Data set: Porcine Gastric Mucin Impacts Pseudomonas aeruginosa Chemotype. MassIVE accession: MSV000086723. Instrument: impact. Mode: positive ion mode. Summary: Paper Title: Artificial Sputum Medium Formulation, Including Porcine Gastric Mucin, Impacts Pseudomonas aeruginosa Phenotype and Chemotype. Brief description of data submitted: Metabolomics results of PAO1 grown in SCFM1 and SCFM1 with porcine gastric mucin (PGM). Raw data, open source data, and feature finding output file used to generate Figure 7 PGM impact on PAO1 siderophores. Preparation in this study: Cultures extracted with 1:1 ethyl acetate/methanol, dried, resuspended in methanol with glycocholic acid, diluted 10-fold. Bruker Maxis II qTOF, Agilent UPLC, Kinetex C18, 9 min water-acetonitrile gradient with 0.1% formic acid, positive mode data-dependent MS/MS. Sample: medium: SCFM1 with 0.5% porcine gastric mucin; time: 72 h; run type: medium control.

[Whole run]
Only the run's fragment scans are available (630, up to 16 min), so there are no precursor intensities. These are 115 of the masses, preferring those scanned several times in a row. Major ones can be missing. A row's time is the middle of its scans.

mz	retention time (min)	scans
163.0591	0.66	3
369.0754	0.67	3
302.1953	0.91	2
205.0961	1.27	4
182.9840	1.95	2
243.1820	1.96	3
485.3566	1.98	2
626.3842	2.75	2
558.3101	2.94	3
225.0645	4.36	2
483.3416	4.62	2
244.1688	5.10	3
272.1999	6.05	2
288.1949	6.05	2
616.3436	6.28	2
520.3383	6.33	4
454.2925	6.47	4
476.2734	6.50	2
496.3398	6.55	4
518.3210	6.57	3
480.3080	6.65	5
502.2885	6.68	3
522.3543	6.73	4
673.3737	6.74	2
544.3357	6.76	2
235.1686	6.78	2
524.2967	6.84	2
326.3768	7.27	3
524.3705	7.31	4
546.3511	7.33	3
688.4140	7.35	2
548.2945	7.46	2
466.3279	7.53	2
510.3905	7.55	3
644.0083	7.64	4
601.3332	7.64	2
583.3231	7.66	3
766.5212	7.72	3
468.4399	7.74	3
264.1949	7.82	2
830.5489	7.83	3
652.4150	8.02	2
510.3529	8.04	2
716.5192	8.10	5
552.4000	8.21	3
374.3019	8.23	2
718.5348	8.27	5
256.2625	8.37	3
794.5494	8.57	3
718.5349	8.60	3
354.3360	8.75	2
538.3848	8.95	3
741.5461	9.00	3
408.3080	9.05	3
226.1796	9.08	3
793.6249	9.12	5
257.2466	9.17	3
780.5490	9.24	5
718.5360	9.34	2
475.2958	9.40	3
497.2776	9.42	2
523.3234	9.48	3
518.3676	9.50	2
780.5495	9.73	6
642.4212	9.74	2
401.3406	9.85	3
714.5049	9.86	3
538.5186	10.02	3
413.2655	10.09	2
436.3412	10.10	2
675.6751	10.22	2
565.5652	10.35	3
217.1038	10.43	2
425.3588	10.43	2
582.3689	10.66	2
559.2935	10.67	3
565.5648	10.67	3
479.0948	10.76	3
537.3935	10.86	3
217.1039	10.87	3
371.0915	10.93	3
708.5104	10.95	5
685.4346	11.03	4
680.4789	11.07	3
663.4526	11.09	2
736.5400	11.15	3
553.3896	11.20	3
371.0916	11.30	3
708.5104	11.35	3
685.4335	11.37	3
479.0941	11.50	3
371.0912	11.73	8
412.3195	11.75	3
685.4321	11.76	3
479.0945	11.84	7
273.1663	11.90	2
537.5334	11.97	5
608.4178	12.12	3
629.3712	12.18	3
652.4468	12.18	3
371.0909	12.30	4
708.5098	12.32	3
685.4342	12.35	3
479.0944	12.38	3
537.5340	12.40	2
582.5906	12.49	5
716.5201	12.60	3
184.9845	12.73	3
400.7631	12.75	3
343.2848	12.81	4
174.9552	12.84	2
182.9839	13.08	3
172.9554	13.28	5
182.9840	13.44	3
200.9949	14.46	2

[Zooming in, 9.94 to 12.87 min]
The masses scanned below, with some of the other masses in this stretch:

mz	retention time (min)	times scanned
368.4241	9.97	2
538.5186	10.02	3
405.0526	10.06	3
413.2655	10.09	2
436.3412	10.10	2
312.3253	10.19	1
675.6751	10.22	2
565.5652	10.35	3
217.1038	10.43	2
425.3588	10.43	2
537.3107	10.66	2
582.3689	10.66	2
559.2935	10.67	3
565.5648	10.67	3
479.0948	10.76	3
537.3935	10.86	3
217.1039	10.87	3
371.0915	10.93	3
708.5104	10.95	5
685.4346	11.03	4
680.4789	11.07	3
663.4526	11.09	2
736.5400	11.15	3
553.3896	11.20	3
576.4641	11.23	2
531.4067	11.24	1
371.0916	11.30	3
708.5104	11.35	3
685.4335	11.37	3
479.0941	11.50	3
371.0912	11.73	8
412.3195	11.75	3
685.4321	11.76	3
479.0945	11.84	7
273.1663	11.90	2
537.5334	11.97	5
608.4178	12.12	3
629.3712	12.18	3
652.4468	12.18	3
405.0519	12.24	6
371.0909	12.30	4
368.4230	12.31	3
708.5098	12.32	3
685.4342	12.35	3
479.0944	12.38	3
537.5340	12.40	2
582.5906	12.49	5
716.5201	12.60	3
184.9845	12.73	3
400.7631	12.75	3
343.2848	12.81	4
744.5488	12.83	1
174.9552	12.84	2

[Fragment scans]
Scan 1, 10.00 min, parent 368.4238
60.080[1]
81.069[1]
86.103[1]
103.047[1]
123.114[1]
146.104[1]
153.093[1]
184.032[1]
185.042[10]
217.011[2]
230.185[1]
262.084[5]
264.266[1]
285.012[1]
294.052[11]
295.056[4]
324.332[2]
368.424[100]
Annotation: Ion formula probably C25H54N+. This scan alone may not settle the call.

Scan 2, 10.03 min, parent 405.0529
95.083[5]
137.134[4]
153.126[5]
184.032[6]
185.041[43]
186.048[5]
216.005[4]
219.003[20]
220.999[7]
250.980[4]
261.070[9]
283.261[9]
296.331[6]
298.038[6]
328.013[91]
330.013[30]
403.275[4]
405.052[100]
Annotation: Likely formula C24H18ClS2 ([M]+, ion C24H18ClS2+). Confidence 0.84.
Peak assignments: 185.041 C12H9S+; 219.003 C12H8ClS+ (C12H10S lost); 261.070 C18H13S+ (C6H5ClS lost); 328.013 C18H13ClS2+•; 405.052 C24H18ClS2+ precursor
Possible structures for C24H18ClS2 [M]+ (probability): Clc1ccc(Sc2ccc([S+](c3ccccc3)c3ccccc3)cc2)cc1 (in silico): 0.18; (4-chlorophenyl)-phenyl-(4-phenylsulfanylphenyl)sulfanium, Clc1ccc([S+](c2ccccc2)c2ccc(Sc3ccccc3)cc2)cc1: 0.08; something else: 0.74

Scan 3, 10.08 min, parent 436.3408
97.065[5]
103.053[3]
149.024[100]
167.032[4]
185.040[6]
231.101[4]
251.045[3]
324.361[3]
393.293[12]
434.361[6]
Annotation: Ion formula probably C26H46NO4+. This scan alone may not settle the call.

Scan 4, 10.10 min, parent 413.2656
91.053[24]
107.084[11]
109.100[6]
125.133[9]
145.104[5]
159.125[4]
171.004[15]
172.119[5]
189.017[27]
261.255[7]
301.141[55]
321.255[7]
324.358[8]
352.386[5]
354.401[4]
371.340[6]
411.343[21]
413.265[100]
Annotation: Composition C24H38NaO4+; not identified further.

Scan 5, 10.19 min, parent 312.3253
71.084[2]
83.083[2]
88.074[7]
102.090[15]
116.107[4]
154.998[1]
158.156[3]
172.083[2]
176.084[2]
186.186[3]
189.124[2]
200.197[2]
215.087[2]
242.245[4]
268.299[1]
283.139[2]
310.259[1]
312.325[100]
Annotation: Composition C20H42NO+; not identified further. This scan alone may not settle the call.

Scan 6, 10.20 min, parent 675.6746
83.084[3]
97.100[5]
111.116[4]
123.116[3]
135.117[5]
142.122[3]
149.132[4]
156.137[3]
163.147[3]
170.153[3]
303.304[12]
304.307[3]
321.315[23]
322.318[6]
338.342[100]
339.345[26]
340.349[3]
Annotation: Composition C44H87N2O2+; not identified further.

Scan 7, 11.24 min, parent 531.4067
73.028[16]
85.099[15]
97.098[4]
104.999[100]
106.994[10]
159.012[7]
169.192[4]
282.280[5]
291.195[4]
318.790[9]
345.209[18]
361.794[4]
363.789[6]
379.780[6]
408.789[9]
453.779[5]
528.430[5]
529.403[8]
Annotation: [M+H]+ of C30H58O5S; probably CCCCCCCCCCCCOC(=O)CCSCCC(=O)OCCCCCCC(O)CCCCC or a near isomer. This scan alone may not settle the call. Confidence 0.71.
Peak assignments: 73.028 C3H5O2+; 104.999 C3H5O2S+; 345.209 C18H33O4S+ (C12H26O lost)

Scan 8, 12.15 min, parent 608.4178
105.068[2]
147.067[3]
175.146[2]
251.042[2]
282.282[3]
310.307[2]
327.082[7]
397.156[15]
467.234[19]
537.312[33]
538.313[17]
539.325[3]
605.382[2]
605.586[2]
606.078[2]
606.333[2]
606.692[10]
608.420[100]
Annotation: Ion formula probably C36H60NNaO3P+. Another ion of the same compound would help confirm this.

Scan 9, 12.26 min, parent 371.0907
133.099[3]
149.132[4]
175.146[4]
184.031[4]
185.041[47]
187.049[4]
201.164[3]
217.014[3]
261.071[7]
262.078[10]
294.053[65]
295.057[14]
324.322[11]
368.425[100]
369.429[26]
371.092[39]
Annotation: Ion formula probably C24H19S2+.

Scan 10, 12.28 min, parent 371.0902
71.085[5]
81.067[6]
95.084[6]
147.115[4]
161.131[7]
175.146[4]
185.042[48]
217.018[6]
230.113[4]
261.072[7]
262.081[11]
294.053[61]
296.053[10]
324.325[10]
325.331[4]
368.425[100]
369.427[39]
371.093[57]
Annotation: Fragments with one fitting formula: 161.131 C12H17+, 95.084 C7H11+. No confident formula. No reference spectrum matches.

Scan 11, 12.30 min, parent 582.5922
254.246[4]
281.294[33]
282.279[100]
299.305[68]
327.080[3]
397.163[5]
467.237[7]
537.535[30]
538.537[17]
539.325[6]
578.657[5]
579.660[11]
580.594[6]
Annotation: [M+NH4]+ of C36H72N2O2; a weak lead is N-[2-(hexadecanoylamino)ethyl]octadecanamide, CCCCCCCCCCCCCCCCCC(=O)NCCNC(=O)CCCCCCCCCCCCCCC or something close to it. This scan alone may not settle the call. Confidence 0.56.
Peak assignments: 254.246 C16H32NO+; 281.294 C18H37N2+; 282.279 C18H36NO+; 299.305 C18H39N2O+; 537.535 C34H69N2O2+ (C2H7N lost)

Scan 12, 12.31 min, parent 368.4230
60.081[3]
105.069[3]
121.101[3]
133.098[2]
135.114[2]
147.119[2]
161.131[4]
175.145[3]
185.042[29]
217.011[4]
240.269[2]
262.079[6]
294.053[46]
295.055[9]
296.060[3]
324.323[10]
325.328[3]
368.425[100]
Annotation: Fragments with one fitting formula: 161.131 C12H17+, 121.101 C9H13+, 105.069 C8H9+, 60.081 C3H10N+. No confident formula. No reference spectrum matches.

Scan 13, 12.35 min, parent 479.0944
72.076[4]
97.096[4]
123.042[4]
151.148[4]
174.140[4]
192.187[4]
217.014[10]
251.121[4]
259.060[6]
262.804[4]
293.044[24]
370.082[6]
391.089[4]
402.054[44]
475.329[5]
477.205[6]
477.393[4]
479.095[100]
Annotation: Likely formula C30H23S3 ([M]+, ion C30H23S3+). Confidence 0.87. Class: Thioethers. This scan alone may not settle the call.
Peak assignments: 217.014 C12H9S2+; 259.060 C15H15S2+; 293.044 C18H13S2+ (C12H10S lost); 370.082 C24H18S2+•; 402.054 C24H18S3+•; 479.095 C30H23S3+ precursor
Possible structures for C30H23S3 [M]+ (probability): phenyl-bis(4-phenylsulfanylphenyl)sulfanium, c1ccc(Sc2ccc([S+](c3ccccc3)c3ccc(Sc4ccccc4)cc3)cc2)cc1: 0.41; c1ccc(Sc2ccc(Sc3ccc([S+](c4ccccc4)c4ccccc4)cc3)cc2)cc1: 0.08; something else: 0.51

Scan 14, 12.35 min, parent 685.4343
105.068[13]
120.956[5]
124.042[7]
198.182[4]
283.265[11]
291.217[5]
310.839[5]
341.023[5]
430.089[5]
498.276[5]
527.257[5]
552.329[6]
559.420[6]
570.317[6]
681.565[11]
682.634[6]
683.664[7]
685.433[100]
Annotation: Fragments with one fitting formula: 105.068 C8H9+. No confident formula. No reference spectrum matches.

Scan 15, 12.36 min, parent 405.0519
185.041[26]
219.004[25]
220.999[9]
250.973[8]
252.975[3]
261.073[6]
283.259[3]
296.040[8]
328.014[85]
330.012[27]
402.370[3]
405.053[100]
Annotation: Likely formula C24H18ClS2 ([M]+, ion C24H18ClS2+).

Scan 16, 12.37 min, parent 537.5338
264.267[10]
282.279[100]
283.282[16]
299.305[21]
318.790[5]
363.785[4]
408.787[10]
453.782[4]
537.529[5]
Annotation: Composition C34H69N2O2+; not identified further.

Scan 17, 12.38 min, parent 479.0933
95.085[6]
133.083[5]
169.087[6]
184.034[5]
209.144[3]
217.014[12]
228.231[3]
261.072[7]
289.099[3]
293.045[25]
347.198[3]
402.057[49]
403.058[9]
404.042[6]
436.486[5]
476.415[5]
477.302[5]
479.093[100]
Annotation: Composition C30H23S3+; not identified further. This scan alone may not settle the call.

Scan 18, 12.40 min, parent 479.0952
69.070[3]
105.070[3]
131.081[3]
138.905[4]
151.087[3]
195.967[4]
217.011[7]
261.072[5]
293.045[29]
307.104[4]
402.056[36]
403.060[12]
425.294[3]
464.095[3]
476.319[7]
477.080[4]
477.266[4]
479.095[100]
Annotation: Composition C30H23S3+; not identified further. This scan alone may not settle the call.

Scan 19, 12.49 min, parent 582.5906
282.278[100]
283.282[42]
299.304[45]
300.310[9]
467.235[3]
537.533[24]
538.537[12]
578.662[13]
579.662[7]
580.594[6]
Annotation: [M+NH4]+ of C36H72N2O2; a weak lead is N-[2-(hexadecanoylamino)ethyl]octadecanamide, CCCCCCCCCCCCCCCCCC(=O)NCCNC(=O)CCCCCCCCCCCCCCC or something close to it. Confidence 0.66.
Peak assignments: 282.278 C18H36NO+; 299.304 C18H39N2O+; 537.533 C34H69N2O2+ (C2H7N lost)

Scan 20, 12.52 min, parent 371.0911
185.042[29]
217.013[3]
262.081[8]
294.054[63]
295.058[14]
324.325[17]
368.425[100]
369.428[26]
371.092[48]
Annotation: Ion formula probably C24H19S2+.

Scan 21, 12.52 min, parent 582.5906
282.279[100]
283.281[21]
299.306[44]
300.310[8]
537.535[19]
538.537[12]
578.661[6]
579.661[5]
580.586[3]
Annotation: [M+NH4]+ of C36H72N2O2; a weak lead is N-[2-(hexadecanoylamino)ethyl]octadecanamide, CCCCCCCCCCCCCCCCCC(=O)NCCNC(=O)CCCCCCCCCCCCCCC or something close to it. Confidence 0.67.
Peak assignments: 282.279 C18H36NO+; 299.306 C18H39N2O+; 537.535 C34H69N2O2+ (C2H7N lost)

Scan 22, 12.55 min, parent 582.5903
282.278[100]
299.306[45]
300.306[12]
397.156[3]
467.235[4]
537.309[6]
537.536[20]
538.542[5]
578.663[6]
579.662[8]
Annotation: [M+NH4]+ of C36H72N2O2; a weak lead is N-[2-(hexadecanoylamino)ethyl]octadecanamide, CCCCCCCCCCCCCCCCCC(=O)NCCNC(=O)CCCCCCCCCCCCCCC or something close to it. This scan alone may not settle the call. Confidence 0.67.
Peak assignments: 282.278 C18H36NO+; 299.306 C18H39N2O+

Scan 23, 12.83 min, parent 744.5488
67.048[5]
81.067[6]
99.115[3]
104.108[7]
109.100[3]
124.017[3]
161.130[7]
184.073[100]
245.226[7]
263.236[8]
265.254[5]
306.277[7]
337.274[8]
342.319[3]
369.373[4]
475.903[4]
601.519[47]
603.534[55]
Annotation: Ion formula probably C41H79NO8P+. Confidence 0.80.
Peak assignments: 184.073 C5H15NO4P+; 245.226 C18H29+; 263.236 C18H31O+; 306.277 C20H36NO+; 603.534 C39H71O4+ (C2H8NO4P lost)

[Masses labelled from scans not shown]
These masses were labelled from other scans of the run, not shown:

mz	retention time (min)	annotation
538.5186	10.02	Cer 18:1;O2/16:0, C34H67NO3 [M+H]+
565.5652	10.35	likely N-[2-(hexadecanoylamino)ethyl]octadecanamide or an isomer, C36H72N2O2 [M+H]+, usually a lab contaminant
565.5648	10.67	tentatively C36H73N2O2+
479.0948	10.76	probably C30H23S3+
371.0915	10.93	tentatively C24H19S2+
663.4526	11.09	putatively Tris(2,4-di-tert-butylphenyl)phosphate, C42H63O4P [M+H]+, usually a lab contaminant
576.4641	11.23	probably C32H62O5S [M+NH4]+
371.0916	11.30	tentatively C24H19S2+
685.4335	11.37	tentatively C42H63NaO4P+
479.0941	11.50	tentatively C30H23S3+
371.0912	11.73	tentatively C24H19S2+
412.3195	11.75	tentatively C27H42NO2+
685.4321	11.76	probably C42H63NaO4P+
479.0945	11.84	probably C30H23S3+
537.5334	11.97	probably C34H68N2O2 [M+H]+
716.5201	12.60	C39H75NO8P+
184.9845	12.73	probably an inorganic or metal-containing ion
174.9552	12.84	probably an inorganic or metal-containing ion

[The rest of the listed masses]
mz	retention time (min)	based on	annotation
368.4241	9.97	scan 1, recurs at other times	tentatively C25H54N+ (perhaps background, or a peak's tail)
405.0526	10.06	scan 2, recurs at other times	probably C24H18ClS2 [M]+ (perhaps background, or a peak's tail)
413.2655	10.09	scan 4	probably C24H38NaO4+
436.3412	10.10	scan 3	tentatively C26H46NO4+
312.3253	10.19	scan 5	probably C20H42NO+
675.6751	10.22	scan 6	probably C44H87N2O2+
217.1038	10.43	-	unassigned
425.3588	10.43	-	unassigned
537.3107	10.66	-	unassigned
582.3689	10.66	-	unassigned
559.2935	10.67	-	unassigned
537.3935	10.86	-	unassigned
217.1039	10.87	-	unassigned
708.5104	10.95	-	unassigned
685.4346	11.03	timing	probably [M+Na]+ of the molecule that gives 663.4526 (putatively Tris(2,4-di-tert-butylphenyl)phosphate), usually a lab contaminant
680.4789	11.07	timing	probably [M+NH4]+ of the molecule that gives 663.4526 (putatively Tris(2,4-di-tert-butylphenyl)phosphate), usually a lab contaminant
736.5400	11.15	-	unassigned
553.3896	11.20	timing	probably [M+Na]+ of the molecule that gives 531.4067 (likely CCCCCCCCCCCCOC(=O)CCSCCC(=O)OCCCCCCC(O)CCCCC or an isomer), usually a lab contaminant
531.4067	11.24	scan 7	likely CCCCCCCCCCCCOC(=O)CCSCCC(=O)OCCCCCCC(O)CCCCC or an isomer, C30H58O5S [M+H]+, usually a lab contaminant
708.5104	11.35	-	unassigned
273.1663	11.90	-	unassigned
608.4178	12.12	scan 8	tentatively C36H60NNaO3P+
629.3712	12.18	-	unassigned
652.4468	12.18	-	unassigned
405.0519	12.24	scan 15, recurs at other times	probably C24H18ClS2 [M]+ (perhaps background, or a peak's tail)
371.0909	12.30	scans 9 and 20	tentatively C24H19S2+
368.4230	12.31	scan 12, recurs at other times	unassigned (perhaps background, or a peak's tail)
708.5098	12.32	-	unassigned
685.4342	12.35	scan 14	unassigned
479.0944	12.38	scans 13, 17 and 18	probably C30H23S3 [M]+
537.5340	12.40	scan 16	probably C34H69N2O2+
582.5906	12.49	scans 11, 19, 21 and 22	tentatively N-[2-(hexadecanoylamino)ethyl]octadecanamide or an isomer, C36H72N2O2 [M+NH4]+, usually a lab contaminant
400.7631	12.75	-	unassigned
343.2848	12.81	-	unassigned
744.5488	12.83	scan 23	tentatively C41H79NO8P+

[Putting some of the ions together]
- At 11.09 min, 3 masses probably come from one molecule, putatively Tris(2,4-di-tert-butylphenyl)phosphate (C42H63O4P), usually a lab contaminant: 663.4526 [M+H]+, 685.4346 [M+Na]+ and 680.4789 [M+NH4]+.
- At 11.24 min, 2 masses probably come from one molecule, likely CCCCCCCCCCCCOC(=O)CCSCCC(=O)OCCCCCCC(O)CCCCC or an isomer (C30H58O5S), usually a lab contaminant: 531.4067 [M+H]+ and 553.3896 [M+Na]+.